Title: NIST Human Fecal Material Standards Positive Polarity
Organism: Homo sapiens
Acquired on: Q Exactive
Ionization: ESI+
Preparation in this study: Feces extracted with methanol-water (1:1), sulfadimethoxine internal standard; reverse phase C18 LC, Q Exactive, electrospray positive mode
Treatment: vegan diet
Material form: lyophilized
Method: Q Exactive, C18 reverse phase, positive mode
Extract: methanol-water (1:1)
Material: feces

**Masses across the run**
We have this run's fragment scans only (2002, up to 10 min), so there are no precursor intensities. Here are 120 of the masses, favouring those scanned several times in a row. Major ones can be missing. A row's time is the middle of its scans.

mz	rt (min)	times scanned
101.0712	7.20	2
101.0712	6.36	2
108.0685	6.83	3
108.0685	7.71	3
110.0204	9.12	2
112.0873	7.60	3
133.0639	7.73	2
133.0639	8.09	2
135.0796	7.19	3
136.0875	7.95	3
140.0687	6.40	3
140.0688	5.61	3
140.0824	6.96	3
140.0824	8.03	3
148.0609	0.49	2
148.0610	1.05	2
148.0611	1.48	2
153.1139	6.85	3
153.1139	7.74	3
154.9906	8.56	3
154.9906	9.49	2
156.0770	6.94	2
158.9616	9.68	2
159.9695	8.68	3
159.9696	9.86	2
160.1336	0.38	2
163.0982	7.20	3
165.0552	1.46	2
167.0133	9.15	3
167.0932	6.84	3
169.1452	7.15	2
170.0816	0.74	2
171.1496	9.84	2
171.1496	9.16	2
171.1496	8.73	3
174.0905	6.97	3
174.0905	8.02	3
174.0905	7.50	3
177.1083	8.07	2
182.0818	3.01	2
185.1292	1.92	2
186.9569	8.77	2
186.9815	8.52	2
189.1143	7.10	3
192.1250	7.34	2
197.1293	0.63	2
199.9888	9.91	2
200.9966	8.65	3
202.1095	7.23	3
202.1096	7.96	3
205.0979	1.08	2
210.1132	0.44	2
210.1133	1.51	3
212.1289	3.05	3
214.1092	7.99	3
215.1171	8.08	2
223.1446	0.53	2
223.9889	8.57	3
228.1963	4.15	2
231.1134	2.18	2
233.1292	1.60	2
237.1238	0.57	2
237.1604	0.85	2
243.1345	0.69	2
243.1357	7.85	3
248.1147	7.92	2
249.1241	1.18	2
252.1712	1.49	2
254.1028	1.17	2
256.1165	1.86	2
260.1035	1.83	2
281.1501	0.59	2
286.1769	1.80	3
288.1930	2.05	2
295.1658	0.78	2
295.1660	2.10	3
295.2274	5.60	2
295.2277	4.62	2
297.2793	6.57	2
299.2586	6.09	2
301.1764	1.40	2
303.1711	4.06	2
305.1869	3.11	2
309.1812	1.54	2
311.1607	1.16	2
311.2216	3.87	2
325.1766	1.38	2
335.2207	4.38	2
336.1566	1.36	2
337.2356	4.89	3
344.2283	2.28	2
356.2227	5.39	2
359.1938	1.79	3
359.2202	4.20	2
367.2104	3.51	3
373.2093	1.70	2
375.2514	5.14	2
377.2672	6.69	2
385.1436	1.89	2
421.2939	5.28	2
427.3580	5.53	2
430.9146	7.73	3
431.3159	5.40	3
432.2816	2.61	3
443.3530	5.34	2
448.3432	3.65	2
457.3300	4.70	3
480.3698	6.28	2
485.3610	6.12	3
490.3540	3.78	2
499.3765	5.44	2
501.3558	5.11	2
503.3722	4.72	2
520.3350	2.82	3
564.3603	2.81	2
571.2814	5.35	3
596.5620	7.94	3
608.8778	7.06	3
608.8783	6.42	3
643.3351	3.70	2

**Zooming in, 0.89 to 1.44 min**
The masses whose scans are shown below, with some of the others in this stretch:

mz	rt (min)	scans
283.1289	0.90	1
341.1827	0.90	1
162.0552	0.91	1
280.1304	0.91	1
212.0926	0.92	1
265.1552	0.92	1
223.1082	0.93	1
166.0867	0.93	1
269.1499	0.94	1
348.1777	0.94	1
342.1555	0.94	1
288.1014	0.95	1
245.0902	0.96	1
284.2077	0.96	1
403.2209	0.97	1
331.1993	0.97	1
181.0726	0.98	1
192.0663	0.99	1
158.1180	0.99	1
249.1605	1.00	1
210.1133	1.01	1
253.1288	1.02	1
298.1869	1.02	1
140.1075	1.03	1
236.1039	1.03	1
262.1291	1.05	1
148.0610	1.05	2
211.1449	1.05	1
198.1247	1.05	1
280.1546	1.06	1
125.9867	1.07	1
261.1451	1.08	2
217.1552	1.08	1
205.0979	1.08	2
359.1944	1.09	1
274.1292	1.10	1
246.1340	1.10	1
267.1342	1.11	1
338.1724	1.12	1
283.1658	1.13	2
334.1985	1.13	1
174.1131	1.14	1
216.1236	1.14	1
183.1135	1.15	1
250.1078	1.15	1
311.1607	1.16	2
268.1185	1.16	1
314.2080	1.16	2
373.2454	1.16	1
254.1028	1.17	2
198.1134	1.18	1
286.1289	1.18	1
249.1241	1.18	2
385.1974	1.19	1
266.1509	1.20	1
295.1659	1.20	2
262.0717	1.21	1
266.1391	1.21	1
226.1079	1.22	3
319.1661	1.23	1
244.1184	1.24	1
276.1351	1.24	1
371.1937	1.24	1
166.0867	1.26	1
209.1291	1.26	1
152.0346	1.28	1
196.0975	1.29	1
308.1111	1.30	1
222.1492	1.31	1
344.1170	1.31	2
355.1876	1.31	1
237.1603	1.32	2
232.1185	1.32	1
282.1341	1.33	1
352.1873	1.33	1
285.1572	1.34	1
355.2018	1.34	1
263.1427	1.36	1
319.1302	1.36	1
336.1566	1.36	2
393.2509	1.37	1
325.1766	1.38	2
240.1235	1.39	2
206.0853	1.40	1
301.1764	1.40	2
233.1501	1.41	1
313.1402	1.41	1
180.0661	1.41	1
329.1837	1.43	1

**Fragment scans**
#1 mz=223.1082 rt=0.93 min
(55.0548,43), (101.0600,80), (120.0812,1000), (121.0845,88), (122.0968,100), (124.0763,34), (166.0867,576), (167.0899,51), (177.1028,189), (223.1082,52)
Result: Putatively Glycyl-L-phenylalanine (C11H14N2O3, [M+H]+): NCC(=O)NC(Cc1ccccc1)C(=O)O.
Peak assignments:
  223.1082 = C11H15N2O3+ (precursor)
  177.1028 = C10H13N2O+
  166.0867 = C9H12NO2+ (*NC(Cc1ccccc1)C(=O)O)
  122.0968 = C8H12N+
  120.0812 = C8H10N+ phenylalanine immonium
  101.0600 = C5H9O2+
  55.0548 = C4H7+

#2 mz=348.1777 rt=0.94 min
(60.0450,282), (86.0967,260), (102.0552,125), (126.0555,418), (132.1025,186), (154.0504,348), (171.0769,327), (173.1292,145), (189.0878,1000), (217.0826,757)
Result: Likely formula C14H25N3O7 ([M+H]+, ion C14H26N3O7+). Confidence 0.98.
Chance of each structure for C14H25N3O7 [M+H]+:
  Ser-Glu-Leu, CC(C)CC(NC(=O)C(CCC(=O)O)NC(=O)C(N)CO)C(=O)O: 0.24
  Ser-Glu-Ile, CCC(C)C(NC(=O)C(CCC(=O)O)NC(=O)C(N)CO)C(=O)O: 0.07
  something else: 0.69
Peak assignments:
  217.0826 = C8H13N2O5+
  189.0878 = C7H13N2O4+
  173.1292 = C8H17N2O2+
  171.0769 = C7H11N2O3+
  154.0504 = C7H8NO3+
  132.1025 = C6H14NO2+
  126.0555 = C6H8NO2+
  102.0552 = C4H8NO2+
  86.0967 = C5H12N+
  60.0450 = C2H6NO+

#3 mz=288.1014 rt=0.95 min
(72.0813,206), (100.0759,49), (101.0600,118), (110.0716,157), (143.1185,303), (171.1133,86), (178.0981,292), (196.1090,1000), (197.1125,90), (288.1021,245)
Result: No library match. Tentative formulas, best first: C11H18N3O4S+, score 0.10. Fragments with one fitting formula: 171.1133 C8H15N2O2+, 143.1185 C7H15N2O+, 110.0716 C5H8N3+, 101.0600 C5H9O2+, 72.0813 C4H10N+. Often a marker: 110.0716 (histidine immonium); isomers are possible.

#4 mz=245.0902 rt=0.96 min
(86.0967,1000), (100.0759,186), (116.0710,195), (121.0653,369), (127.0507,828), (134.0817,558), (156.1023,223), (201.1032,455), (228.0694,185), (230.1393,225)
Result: Elutes with scan 1, and together they fit one molecule, C11H14N2O3, as [M+H]+ there and [M+Na]+ here. Going by this scan only: [M+Na]+ of C11H14N2O3; probably Glycyl-phenylalanine, NCC(=O)NC(Cc1ccccc1)C(=O)O or a near isomer. This ion alone may not settle the call. Confidence 0.88.
Peak assignments:
  134.0817 = C5H12NO3+
  127.0507 = C5H7N2O2+
  121.0653 = C8H9O+
  116.0710 = C5H10NO2+
  100.0759 = C5H10NO+
  86.0967 = C5H12N+

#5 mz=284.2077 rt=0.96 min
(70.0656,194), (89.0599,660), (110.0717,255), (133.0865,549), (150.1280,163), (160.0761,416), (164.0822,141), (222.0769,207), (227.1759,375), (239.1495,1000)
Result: Ion formula probably C12H30NO6+. This spectrum alone may not be enough to confirm it. Confidence 0.50.
Chance of each structure for C12H26O6 [M+NH4]+:
  3,6,9,12,15-Pentaoxaheptadecan-1-ol, CCOCCOCCOCCOCCOCCO: 0.10
  something else: 0.90
Peak assignments:
  239.1495 = C10H23O6+
  150.1280 = C10H16N+
  133.0865 = C6H13O3+
  89.0599 = C4H9O2+

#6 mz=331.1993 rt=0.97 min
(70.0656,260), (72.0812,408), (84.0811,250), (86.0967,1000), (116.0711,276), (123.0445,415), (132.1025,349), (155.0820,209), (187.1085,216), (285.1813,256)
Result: Likely formula C14H26N4O5 ([M+H]+, ion C14H27N4O5+). Confidence 0.90.
Peak assignments:
  187.1085 = C8H15N2O3+
  155.0820 = C7H11N2O2+
  132.1025 = C6H14NO2+
  123.0445 = C7H7O2+
  116.0711 = C5H10NO2+
  86.0967 = C5H12N+
  84.0811 = C5H10N+
  72.0812 = C4H10N+
  70.0656 = C4H8N+

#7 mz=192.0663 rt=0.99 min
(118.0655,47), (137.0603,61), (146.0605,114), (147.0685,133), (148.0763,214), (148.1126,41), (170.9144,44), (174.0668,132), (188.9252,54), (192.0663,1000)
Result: Ion formula C10H10NO3+; adduct and structure open. May be an in-source fragment. Confidence 0.96.
Peak assignments:
  192.0663 = C10H10NO3+ (precursor)
  148.0763 = C9H10NO+
  147.0685 = C9H9NO+•
  146.0605 = C9H8NO+
  137.0603 = C8H9O2+
  118.0655 = C8H8N+

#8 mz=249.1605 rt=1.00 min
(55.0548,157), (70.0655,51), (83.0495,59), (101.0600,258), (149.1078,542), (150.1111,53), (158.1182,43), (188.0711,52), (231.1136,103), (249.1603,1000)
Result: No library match. Tentative formulas, best first: C14H21N2O2+, score 0.22. Fragments with one fitting formula: 149.1078 C9H13N2+, 101.0600 C5H9O2+, 83.0495 C5H7O+, 70.0655 C4H8N+, 55.0548 C4H7+.

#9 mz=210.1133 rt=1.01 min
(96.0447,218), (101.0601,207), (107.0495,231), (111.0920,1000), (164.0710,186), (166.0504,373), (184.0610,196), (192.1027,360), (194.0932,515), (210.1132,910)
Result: Ion formula probably C11H16NO3+. This scan alone may not settle the call. Confidence 0.86.
Peak assignments:
  210.1132 = C11H16NO3+ (precursor)
  192.1027 = C11H14NO2+
  166.0504 = C8H8NO3+
  164.0710 = C9H10NO2+
  107.0495 = C7H7O+
  101.0601 = C5H9O2+
  96.0447 = C5H6NO+

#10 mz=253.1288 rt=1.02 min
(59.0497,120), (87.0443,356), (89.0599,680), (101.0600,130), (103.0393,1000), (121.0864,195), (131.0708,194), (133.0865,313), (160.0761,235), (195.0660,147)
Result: Ion formula C10H21O7+; adduct and structure open. Confidence 0.99.
Peak assignments:
  133.0865 = C6H13O3+
  131.0708 = C6H11O3+
  121.0864 = C5H13O3+
  103.0393 = C4H7O3+
  101.0600 = C5H9O2+
  89.0599 = C4H9O2+
  87.0443 = C4H7O2+
  59.0497 = C3H7O+

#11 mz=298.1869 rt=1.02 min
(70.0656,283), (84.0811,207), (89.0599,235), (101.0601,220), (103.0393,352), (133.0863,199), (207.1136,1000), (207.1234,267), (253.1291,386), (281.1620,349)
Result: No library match. No confident formula. Neutral losses: C2H7N to 253.1291, C3H9NO2 to 207.1234. Fragments with one fitting formula: 133.0863 C6H13O3+, 89.0599 C4H9O2+, 84.0811 C5H10N+, 70.0656 C4H8N+. Often a marker: 133.0863 (polyethylene glycol unit), 89.0599 (polyethylene glycol unit), 84.0811 (lysine or pipecolate immonium); isomers are possible.

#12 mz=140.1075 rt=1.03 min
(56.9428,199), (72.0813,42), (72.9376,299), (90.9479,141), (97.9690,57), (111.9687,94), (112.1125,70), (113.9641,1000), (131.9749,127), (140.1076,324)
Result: Ion formula probably C8H14NO+. This ion alone may not settle the call. Much of the strong signal is not assigned to this ion.

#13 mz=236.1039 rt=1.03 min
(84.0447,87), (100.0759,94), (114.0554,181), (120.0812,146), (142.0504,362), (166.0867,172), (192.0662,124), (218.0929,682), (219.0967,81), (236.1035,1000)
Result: Likely formula C11H13N3O3 ([M+H]+, ion C11H14N3O3+). Confidence 0.73.
Chance of each structure for C11H13N3O3 [M+H]+:
  4-[(2-oxo-1,3-dihydrobenzimidazol-5-yl)amino]butanoic acid, O=C(O)CCCNc1ccc2[nH]c(=O)[nH]c2c1: 0.17
  something else: 0.83
Peak assignments:
  236.1035 = C11H14N3O3+ (precursor)
  218.0929 = C11H12N3O2+
  192.0662 = C10H10NO3+
  166.0867 = C9H12NO2+
  142.0504 = C6H8NO3+
  120.0812 = C8H10N+
  114.0554 = C5H8NO2+
  100.0759 = C5H10NO+
  84.0447 = C4H6NO+

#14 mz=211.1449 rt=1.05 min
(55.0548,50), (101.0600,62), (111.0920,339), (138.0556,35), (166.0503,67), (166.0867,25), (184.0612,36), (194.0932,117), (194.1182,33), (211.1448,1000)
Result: Ion formula C11H19N2O2+; adduct and structure open. Confidence 0.94.
Peak assignments:
  211.1448 = C11H19N2O2+ (precursor)
  194.1182 = C11H16NO2+
  166.0867 = C9H12NO2+
  138.0556 = C7H8NO2+
  111.0920 = C6H11N2+
  101.0600 = C5H9O2+
  55.0548 = C4H7+

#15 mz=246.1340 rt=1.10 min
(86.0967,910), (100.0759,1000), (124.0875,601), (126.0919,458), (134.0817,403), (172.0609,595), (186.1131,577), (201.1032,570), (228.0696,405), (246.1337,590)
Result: Likely formula C11H19NO5 ([M+H]+, ion C11H20NO5+). Confidence 0.95.
Peak assignments:
  246.1337 = C11H20NO5+ (precursor)
  186.1131 = C9H16NO3+
  172.0609 = C7H10NO4+
  134.0817 = C5H12NO3+
  126.0919 = C7H12NO+
  100.0759 = C5H10NO+
  86.0967 = C5H12N+

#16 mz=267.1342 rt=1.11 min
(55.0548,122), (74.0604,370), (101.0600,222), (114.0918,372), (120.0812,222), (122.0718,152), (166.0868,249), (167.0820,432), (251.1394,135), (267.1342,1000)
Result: Ion formula C13H19N2O4+; adduct and structure open. Confidence 0.96.
Peak assignments:
  267.1342 = C13H19N2O4+ (precursor)
  167.0820 = C8H11N2O2+
  166.0868 = C9H12NO2+
  120.0812 = C8H10N+
  114.0918 = C6H12NO+
  101.0600 = C5H9O2+
  74.0604 = C3H8NO+
  55.0548 = C4H7+

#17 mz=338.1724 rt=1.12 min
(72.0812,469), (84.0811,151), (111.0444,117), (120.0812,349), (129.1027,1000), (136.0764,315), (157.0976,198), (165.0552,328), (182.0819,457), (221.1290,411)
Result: Likely formula C16H23N3O5 ([M+H]+, ion C16H24N3O5+). Confidence 0.98.
Chance of each structure for C16H23N3O5 [M+H]+:
  Gly-Val-Tyr, CC(C)C(NC(=O)CN)C(=O)NC(Cc1ccc(O)cc1)C(=O)O: 0.19
  Val-Gly-Tyr, CC(C)C(N)C(=O)NCC(=O)NC(Cc1ccc(O)cc1)C(=O)O: 0.04
  something else: 0.77
Peak assignments:
  221.1290 = C12H17N2O2+
  182.0819 = C9H12NO3+
  165.0552 = C9H9O3+
  157.0976 = C7H13N2O2+
  136.0764 = C8H10NO+
  129.1027 = C6H13N2O+
  120.0812 = C8H10N+
  111.0444 = C6H7O2+
  84.0811 = C5H10N+
  72.0812 = C4H10N+

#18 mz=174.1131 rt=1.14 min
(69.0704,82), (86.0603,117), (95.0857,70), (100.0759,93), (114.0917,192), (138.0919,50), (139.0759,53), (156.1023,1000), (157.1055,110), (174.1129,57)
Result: Ion formula C8H16NO3+; adduct and structure open. Confidence 1.00.
Peak assignments:
  174.1129 = C8H16NO3+ (precursor)
  156.1023 = C8H14NO2+
  139.0759 = C8H11O2+
  138.0919 = C8H12NO+
  114.0917 = C6H12NO+
  100.0759 = C5H10NO+
  95.0857 = C7H11+
  86.0603 = C4H8NO+
  69.0704 = C5H9+

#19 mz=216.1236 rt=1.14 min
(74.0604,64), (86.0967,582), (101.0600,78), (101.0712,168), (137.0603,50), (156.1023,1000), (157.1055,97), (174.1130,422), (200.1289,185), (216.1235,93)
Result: Ion formula C10H18NO4+; adduct and structure open. Confidence 1.00.
Peak assignments:
  216.1235 = C10H18NO4+ (precursor)
  174.1130 = C8H16NO3+
  156.1023 = C8H14NO2+
  137.0603 = C8H9O2+
  101.0600 = C5H9O2+
  86.0967 = C5H12N+
  74.0604 = C3H8NO+

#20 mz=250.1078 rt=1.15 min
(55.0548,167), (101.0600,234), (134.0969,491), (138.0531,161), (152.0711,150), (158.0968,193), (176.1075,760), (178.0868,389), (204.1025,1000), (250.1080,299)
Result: Ion formula C13H16NO4+; adduct and structure open. Confidence 1.00.
Peak assignments:
  250.1080 = C13H16NO4+ (precursor)
  204.1025 = C12H14NO2+
  178.0868 = C10H12NO2+
  176.1075 = C11H14NO+
  158.0968 = C11H12N+
  152.0711 = C8H10NO2+
  134.0969 = C9H12N+
  101.0600 = C5H9O2+
  55.0548 = C4H7+

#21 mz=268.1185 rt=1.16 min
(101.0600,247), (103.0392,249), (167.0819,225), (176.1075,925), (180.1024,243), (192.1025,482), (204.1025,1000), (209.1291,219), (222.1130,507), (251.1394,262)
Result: Ion formula C13H18NO5+; adduct and structure open. Confidence 0.99.
Peak assignments:
  222.1130 = C12H16NO3+
  204.1025 = C12H14NO2+
  192.1025 = C11H14NO2+
  180.1024 = C10H14NO2+
  176.1075 = C11H14NO+
  103.0392 = C4H7O3+
  101.0600 = C5H9O2+

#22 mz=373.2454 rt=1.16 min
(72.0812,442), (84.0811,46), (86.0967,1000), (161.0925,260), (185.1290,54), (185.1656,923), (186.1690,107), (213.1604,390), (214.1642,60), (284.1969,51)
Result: Likely formula C17H32N4O5 ([M+H]+, ion C17H33N4O5+). Confidence 1.00. Class: Polypeptides.
Chance of each structure for C17H32N4O5 [M+H]+:
  CCC(C)C(NC(=O)C(N)C(C)C)C(=O)NC(C)C(=O)NC(C)C(=O)O (in silico): 0.15
  something else: 0.85
Peak assignments:
  284.1969 = C14H26N3O3+
  213.1604 = C11H21N2O2+
  185.1656 = C10H21N2O+
  185.1290 = C9H17N2O2+
  161.0925 = C6H13N2O3+
  86.0967 = C5H12N+
  84.0811 = C5H10N+
  72.0812 = C4H10N+

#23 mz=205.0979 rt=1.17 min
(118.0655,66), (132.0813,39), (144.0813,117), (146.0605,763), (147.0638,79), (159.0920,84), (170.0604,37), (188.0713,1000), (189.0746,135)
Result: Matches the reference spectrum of Tryptophan. Formula C11H12N2O2, ion [M+H]+, structure NC(Cc1c[nH]c2ccccc12)C(=O)O. Ambiguous: O=C(O)CNCc1c[nH]c2ccccc12 fits too.
Peak assignments:
  188.0713 = C11H10NO2+
  170.0604 = C11H8NO+
  159.0920 = C10H11N2+
  146.0605 = C9H8NO+
  144.0813 = C10H10N+
  132.0813 = C9H10N+
  118.0655 = C8H8N+

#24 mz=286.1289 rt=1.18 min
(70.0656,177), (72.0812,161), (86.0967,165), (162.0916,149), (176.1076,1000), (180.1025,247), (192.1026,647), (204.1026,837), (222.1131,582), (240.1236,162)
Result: Likely formula C13H19NO6 ([M+H]+, ion C13H20NO6+). Confidence 0.94.
Peak assignments:
  240.1236 = C12H18NO4+
  222.1131 = C12H16NO3+
  204.1026 = C12H14NO2+
  192.1026 = C11H14NO2+
  180.1025 = C10H14NO2+
  176.1076 = C11H14NO+
  162.0916 = C10H12NO+
  86.0967 = C5H12N+
  72.0812 = C4H10N+
  70.0656 = C4H8N+

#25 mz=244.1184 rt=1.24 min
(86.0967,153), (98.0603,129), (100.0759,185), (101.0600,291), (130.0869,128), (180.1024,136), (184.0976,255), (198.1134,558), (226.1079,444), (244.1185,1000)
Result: Ion formula C11H18NO5+; adduct and structure open. Confidence 0.99.
Peak assignments:
  244.1185 = C11H18NO5+ (precursor)
  226.1079 = C11H16NO4+
  198.1134 = C10H16NO3+
  184.0976 = C9H14NO3+
  180.1024 = C10H14NO2+
  130.0869 = C6H12NO2+
  101.0600 = C5H9O2+
  100.0759 = C5H10NO+
  98.0603 = C5H8NO+
  86.0967 = C5H12N+

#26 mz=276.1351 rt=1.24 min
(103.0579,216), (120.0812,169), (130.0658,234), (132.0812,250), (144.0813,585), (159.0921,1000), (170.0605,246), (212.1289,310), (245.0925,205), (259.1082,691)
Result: Ion formula C14H18N3O3+; adduct and structure open. Confidence 1.00. Class: Carboxylic acids and derivatives.
Peak assignments:
  259.1082 = C14H15N2O3+
  245.0925 = C13H13N2O3+
  170.0605 = C11H8NO+
  159.0921 = C10H11N2+
  144.0813 = C10H10N+
  132.0812 = C9H10N+
  130.0658 = C9H8N+
  120.0812 = C8H10N+

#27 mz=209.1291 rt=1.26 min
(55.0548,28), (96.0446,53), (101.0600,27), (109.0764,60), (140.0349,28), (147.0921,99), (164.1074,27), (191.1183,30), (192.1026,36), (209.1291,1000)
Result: Ion formula C11H17N2O2+; adduct and structure open. Confidence 0.92.
Peak assignments:
  209.1291 = C11H17N2O2+ (precursor)
  192.1026 = C11H14NO2+
  191.1183 = C11H15N2O+
  164.1074 = C10H14NO+
  147.0921 = C9H11N2+
  109.0764 = C6H9N2+
  101.0600 = C5H9O2+
  96.0446 = C5H6NO+
  55.0548 = C4H7+

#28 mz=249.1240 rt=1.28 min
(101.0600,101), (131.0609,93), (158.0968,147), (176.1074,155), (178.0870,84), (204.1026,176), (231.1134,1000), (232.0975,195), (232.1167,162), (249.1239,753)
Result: Ion formula C13H17N2O3+; adduct and structure open. Confidence 0.97.
Peak assignments:
  249.1239 = C13H17N2O3+ (precursor)
  232.0975 = C13H14NO3+
  231.1134 = C13H15N2O2+
  204.1026 = C12H14NO2+
  178.0870 = C10H12NO2+
  176.1074 = C11H14NO+
  158.0968 = C11H12N+
  131.0609 = C8H7N2+
  101.0600 = C5H9O2+

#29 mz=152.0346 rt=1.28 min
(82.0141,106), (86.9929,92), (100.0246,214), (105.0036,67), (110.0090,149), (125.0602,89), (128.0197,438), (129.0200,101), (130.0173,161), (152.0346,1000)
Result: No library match. No confident formula.

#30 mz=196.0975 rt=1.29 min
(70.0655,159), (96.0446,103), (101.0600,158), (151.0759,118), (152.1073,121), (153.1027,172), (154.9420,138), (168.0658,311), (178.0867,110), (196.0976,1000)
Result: Ion formula C10H14NO3+; adduct and structure open. Confidence 0.97.
Peak assignments:
  196.0976 = C10H14NO3+ (precursor)
  178.0867 = C10H12NO2+
  168.0658 = C8H10NO3+
  152.1073 = C9H14NO+
  151.0759 = C9H11O2+
  101.0600 = C5H9O2+
  96.0446 = C5H6NO+
  70.0655 = C4H8N+

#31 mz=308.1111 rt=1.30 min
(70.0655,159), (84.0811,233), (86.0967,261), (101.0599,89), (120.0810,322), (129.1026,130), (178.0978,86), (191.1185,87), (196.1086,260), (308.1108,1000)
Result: Ion formula probably C13H19NNaO6+. This ion alone may not settle the call. Confidence 0.89.
Peak assignments:
  308.1108 = C13H19NNaO6+ (precursor)
  120.0810 = C8H10N+
  101.0599 = C5H9O2+
  86.0967 = C5H12N+
  84.0811 = C5H10N+
  70.0655 = C4H8N+

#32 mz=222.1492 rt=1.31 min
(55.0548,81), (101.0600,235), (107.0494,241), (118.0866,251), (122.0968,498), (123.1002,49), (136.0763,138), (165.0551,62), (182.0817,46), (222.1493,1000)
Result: Ion formula C13H20NO2+; adduct and structure open. Confidence 0.97.
Peak assignments:
  222.1493 = C13H20NO2+ (precursor)
  136.0763 = C8H10NO+
  122.0968 = C8H12N+
  118.0866 = C5H12NO2+
  107.0494 = C7H7O+
  101.0600 = C5H9O2+
  55.0548 = C4H7+

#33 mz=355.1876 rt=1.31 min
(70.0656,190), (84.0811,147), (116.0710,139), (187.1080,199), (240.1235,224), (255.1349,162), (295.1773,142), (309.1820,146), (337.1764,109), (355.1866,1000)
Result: Likely formula C17H26N2O6 ([M+H]+, ion C17H27N2O6+). Confidence 0.81.
Peak assignments:
  355.1866 = C17H27N2O6+ (precursor)
  337.1764 = C17H25N2O5+
  309.1820 = C16H25N2O4+
  255.1349 = C12H19N2O4+
  240.1235 = C12H18NO4+
  187.1080 = C8H15N2O3+
  116.0710 = C5H10NO2+
  84.0811 = C5H10N+
  70.0656 = C4H8N+

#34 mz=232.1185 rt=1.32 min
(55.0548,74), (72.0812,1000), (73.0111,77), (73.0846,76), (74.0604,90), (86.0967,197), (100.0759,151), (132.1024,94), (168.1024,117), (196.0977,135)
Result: Ion formula C10H18NO5+; adduct and structure open. Confidence 1.00.
Peak assignments:
  196.0977 = C10H14NO3+
  168.1024 = C9H14NO2+
  132.1024 = C6H14NO2+
  100.0759 = C5H10NO+
  86.0967 = C5H12N+
  74.0604 = C3H8NO+
  72.0812 = C4H10N+
  55.0548 = C4H7+

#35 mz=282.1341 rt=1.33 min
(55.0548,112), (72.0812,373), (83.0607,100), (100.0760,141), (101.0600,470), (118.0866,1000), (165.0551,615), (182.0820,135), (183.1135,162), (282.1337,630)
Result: Ion formula probably C14H20NO5+. Confidence 0.64.
Peak assignments:
  282.1337 = C14H20NO5+ (precursor)
  182.0820 = C9H12NO3+
  165.0551 = C9H9O3+
  118.0866 = C5H12NO2+
  101.0600 = C5H9O2+
  100.0760 = C5H10NO+
  72.0812 = C4H10N+
  55.0548 = C4H7+

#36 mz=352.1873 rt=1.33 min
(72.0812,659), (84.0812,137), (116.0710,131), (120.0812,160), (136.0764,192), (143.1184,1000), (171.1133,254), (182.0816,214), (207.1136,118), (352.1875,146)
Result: Tentatively Ala-Val-Tyr, CC(N)C(=O)NC(C(=O)NC(Cc1ccc(O)cc1)C(=O)O)C(C)C or a related isomer (C17H25N3O5, [M+H]+). Confidence 0.51.
Peak assignments:
  352.1875 = C17H26N3O5+ (precursor)
  207.1136 = C11H15N2O2+
  182.0816 = C9H12NO3+
  171.1133 = C8H15N2O2+
  143.1184 = C7H15N2O+
  136.0764 = C8H10NO+
  120.0812 = C8H10N+
  116.0710 = C5H10NO2+
  84.0812 = C5H10N+
  72.0812 = C4H10N+

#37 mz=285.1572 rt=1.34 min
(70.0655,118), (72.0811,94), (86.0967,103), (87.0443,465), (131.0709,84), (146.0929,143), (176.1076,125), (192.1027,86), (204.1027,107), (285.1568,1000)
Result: Ion formula probably C12H21N4O4+. This scan alone may not settle the call. Confidence 0.67.
Peak assignments:
  285.1568 = C12H21N4O4+ (precursor)
  192.1027 = C11H14NO2+
  176.1076 = C11H14NO+
  146.0929 = C5H12N3O2+
  131.0709 = C6H11O3+
  87.0443 = C4H7O2+
  86.0967 = C5H12N+
  72.0811 = C4H10N+
  70.0655 = C4H8N+

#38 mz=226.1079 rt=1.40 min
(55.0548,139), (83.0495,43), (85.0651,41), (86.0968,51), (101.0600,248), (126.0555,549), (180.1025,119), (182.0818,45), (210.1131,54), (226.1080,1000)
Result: Likely formula C11H15NO4 ([M+H]+, ion C11H16NO4+). Confidence 0.88.
Chance of each structure for C11H15NO4 [M+H]+:
  5-(3-hydroxy-2-methyl-4-oxo-1-pyridinyl)pentanoic acid, Cc1c(O)c(=O)ccn1CCCCC(=O)O: 0.17
  Cc1cc(O)cc(=O)n1CCCCC(=O)O (in silico): 0.06
  something else: 0.77
Peak assignments:
  226.1080 = C11H16NO4+ (precursor)
  182.0818 = C9H12NO3+
  180.1025 = C10H14NO2+
  126.0555 = C6H8NO2+
  101.0600 = C5H9O2+
  86.0968 = C5H12N+
  85.0651 = C5H9O+
  83.0495 = C5H7O+
  55.0548 = C4H7+

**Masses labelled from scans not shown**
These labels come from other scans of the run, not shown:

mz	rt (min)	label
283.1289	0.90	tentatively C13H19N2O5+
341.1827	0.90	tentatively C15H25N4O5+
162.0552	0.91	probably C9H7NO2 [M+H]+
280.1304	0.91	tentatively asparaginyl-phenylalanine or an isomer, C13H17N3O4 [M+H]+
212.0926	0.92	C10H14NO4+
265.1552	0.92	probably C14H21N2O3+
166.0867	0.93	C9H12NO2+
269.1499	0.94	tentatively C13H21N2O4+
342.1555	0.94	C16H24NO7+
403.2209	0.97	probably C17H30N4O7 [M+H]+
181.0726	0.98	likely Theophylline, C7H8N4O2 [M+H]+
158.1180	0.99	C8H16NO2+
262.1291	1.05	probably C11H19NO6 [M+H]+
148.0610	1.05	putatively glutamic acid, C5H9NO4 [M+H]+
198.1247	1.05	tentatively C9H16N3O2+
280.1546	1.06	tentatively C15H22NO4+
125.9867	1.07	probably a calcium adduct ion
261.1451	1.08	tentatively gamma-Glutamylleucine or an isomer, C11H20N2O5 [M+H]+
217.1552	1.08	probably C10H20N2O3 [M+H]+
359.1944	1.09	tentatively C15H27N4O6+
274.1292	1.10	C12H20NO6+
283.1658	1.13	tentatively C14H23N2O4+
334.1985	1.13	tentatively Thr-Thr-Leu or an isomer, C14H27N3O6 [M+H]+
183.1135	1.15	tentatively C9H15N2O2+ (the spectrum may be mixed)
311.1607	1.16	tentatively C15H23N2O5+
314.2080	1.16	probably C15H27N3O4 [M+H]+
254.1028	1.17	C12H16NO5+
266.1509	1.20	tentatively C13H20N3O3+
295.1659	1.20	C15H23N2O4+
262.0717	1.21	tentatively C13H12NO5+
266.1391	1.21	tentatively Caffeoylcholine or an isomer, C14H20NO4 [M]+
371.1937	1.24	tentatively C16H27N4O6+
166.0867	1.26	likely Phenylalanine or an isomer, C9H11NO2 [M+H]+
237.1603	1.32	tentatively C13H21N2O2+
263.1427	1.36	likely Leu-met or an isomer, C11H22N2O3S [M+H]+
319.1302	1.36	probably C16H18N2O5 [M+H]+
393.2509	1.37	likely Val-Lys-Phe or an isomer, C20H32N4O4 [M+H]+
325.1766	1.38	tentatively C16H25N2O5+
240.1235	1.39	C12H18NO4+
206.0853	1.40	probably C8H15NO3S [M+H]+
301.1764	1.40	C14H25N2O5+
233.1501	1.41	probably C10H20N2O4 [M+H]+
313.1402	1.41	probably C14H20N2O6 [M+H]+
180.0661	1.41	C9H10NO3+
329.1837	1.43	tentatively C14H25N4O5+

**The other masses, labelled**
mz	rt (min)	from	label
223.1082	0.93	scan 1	putatively Glycyl-L-phenylalanine, C11H14N2O3 [M+H]+
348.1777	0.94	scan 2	probably C14H25N3O7 [M+H]+
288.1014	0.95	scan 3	not assigned
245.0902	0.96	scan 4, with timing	likely Glycyl-phenylalanine or an isomer, C11H14N2O3 [M+Na]+, though it may just be [M+Na]+ of the molecule that gives 223.1082 (putatively Glycyl-L-phenylalanine)
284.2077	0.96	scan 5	tentatively C12H30NO6+
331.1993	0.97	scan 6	probably C14H26N4O5 [M+H]+
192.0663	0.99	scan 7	C10H10NO3+
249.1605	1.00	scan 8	not assigned
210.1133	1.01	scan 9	tentatively C11H16NO3+
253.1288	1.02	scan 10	C10H21O7+
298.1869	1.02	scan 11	not assigned
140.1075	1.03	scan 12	tentatively C8H14NO+ (the spectrum may be mixed)
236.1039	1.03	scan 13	probably C11H13N3O3 [M+H]+
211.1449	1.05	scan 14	C11H19N2O2+
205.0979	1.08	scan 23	putatively Tryptophan or an isomer, C11H12N2O2 [M+H]+
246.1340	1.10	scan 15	probably C11H19NO5 [M+H]+
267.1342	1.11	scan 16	C13H19N2O4+
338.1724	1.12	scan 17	probably C16H23N3O5 [M+H]+
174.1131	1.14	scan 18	C8H16NO3+
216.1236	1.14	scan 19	C10H18NO4+
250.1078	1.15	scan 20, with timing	probably [M+H-2H2O]+ of the molecule that gives 286.1289 (C13H19NO6)
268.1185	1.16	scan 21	C13H18NO5+
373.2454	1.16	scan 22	probably C17H32N4O5 [M+H]+
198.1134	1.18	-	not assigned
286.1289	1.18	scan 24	probably C13H19NO6 [M+H]+
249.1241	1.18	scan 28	C13H17N2O3+
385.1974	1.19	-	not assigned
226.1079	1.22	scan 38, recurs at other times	probably C11H15NO4 [M+H]+ (perhaps background, or a peak's tail)
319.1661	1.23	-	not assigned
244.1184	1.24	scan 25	C11H18NO5+
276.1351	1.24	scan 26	C14H18N3O3+
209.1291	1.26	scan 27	C11H17N2O2+
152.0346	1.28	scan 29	not assigned
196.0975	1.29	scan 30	C10H14NO3+
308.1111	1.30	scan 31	tentatively C13H19NNaO6+
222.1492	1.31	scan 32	C13H20NO2+
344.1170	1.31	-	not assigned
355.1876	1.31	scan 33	probably C17H26N2O6 [M+H]+
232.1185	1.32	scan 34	C10H18NO5+
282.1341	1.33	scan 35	tentatively C14H20NO5+
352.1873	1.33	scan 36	tentatively Ala-Val-Tyr or an isomer, C17H25N3O5 [M+H]+
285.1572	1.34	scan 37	tentatively C12H21N4O4+
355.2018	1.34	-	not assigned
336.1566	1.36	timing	probably [M+NH4]+ of the molecule that gives 319.1302 (C16H18N2O5)

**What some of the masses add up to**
- At 1.18 min, 2 masses probably come from one molecule, C13H19NO6: 286.1289 [M+H]+ and 250.1078 [M+H-2H2O]+.
- At 1.36 min, 2 masses probably come from one molecule, C16H18N2O5: 319.1302 [M+H]+ and 336.1566 [M+NH4]+.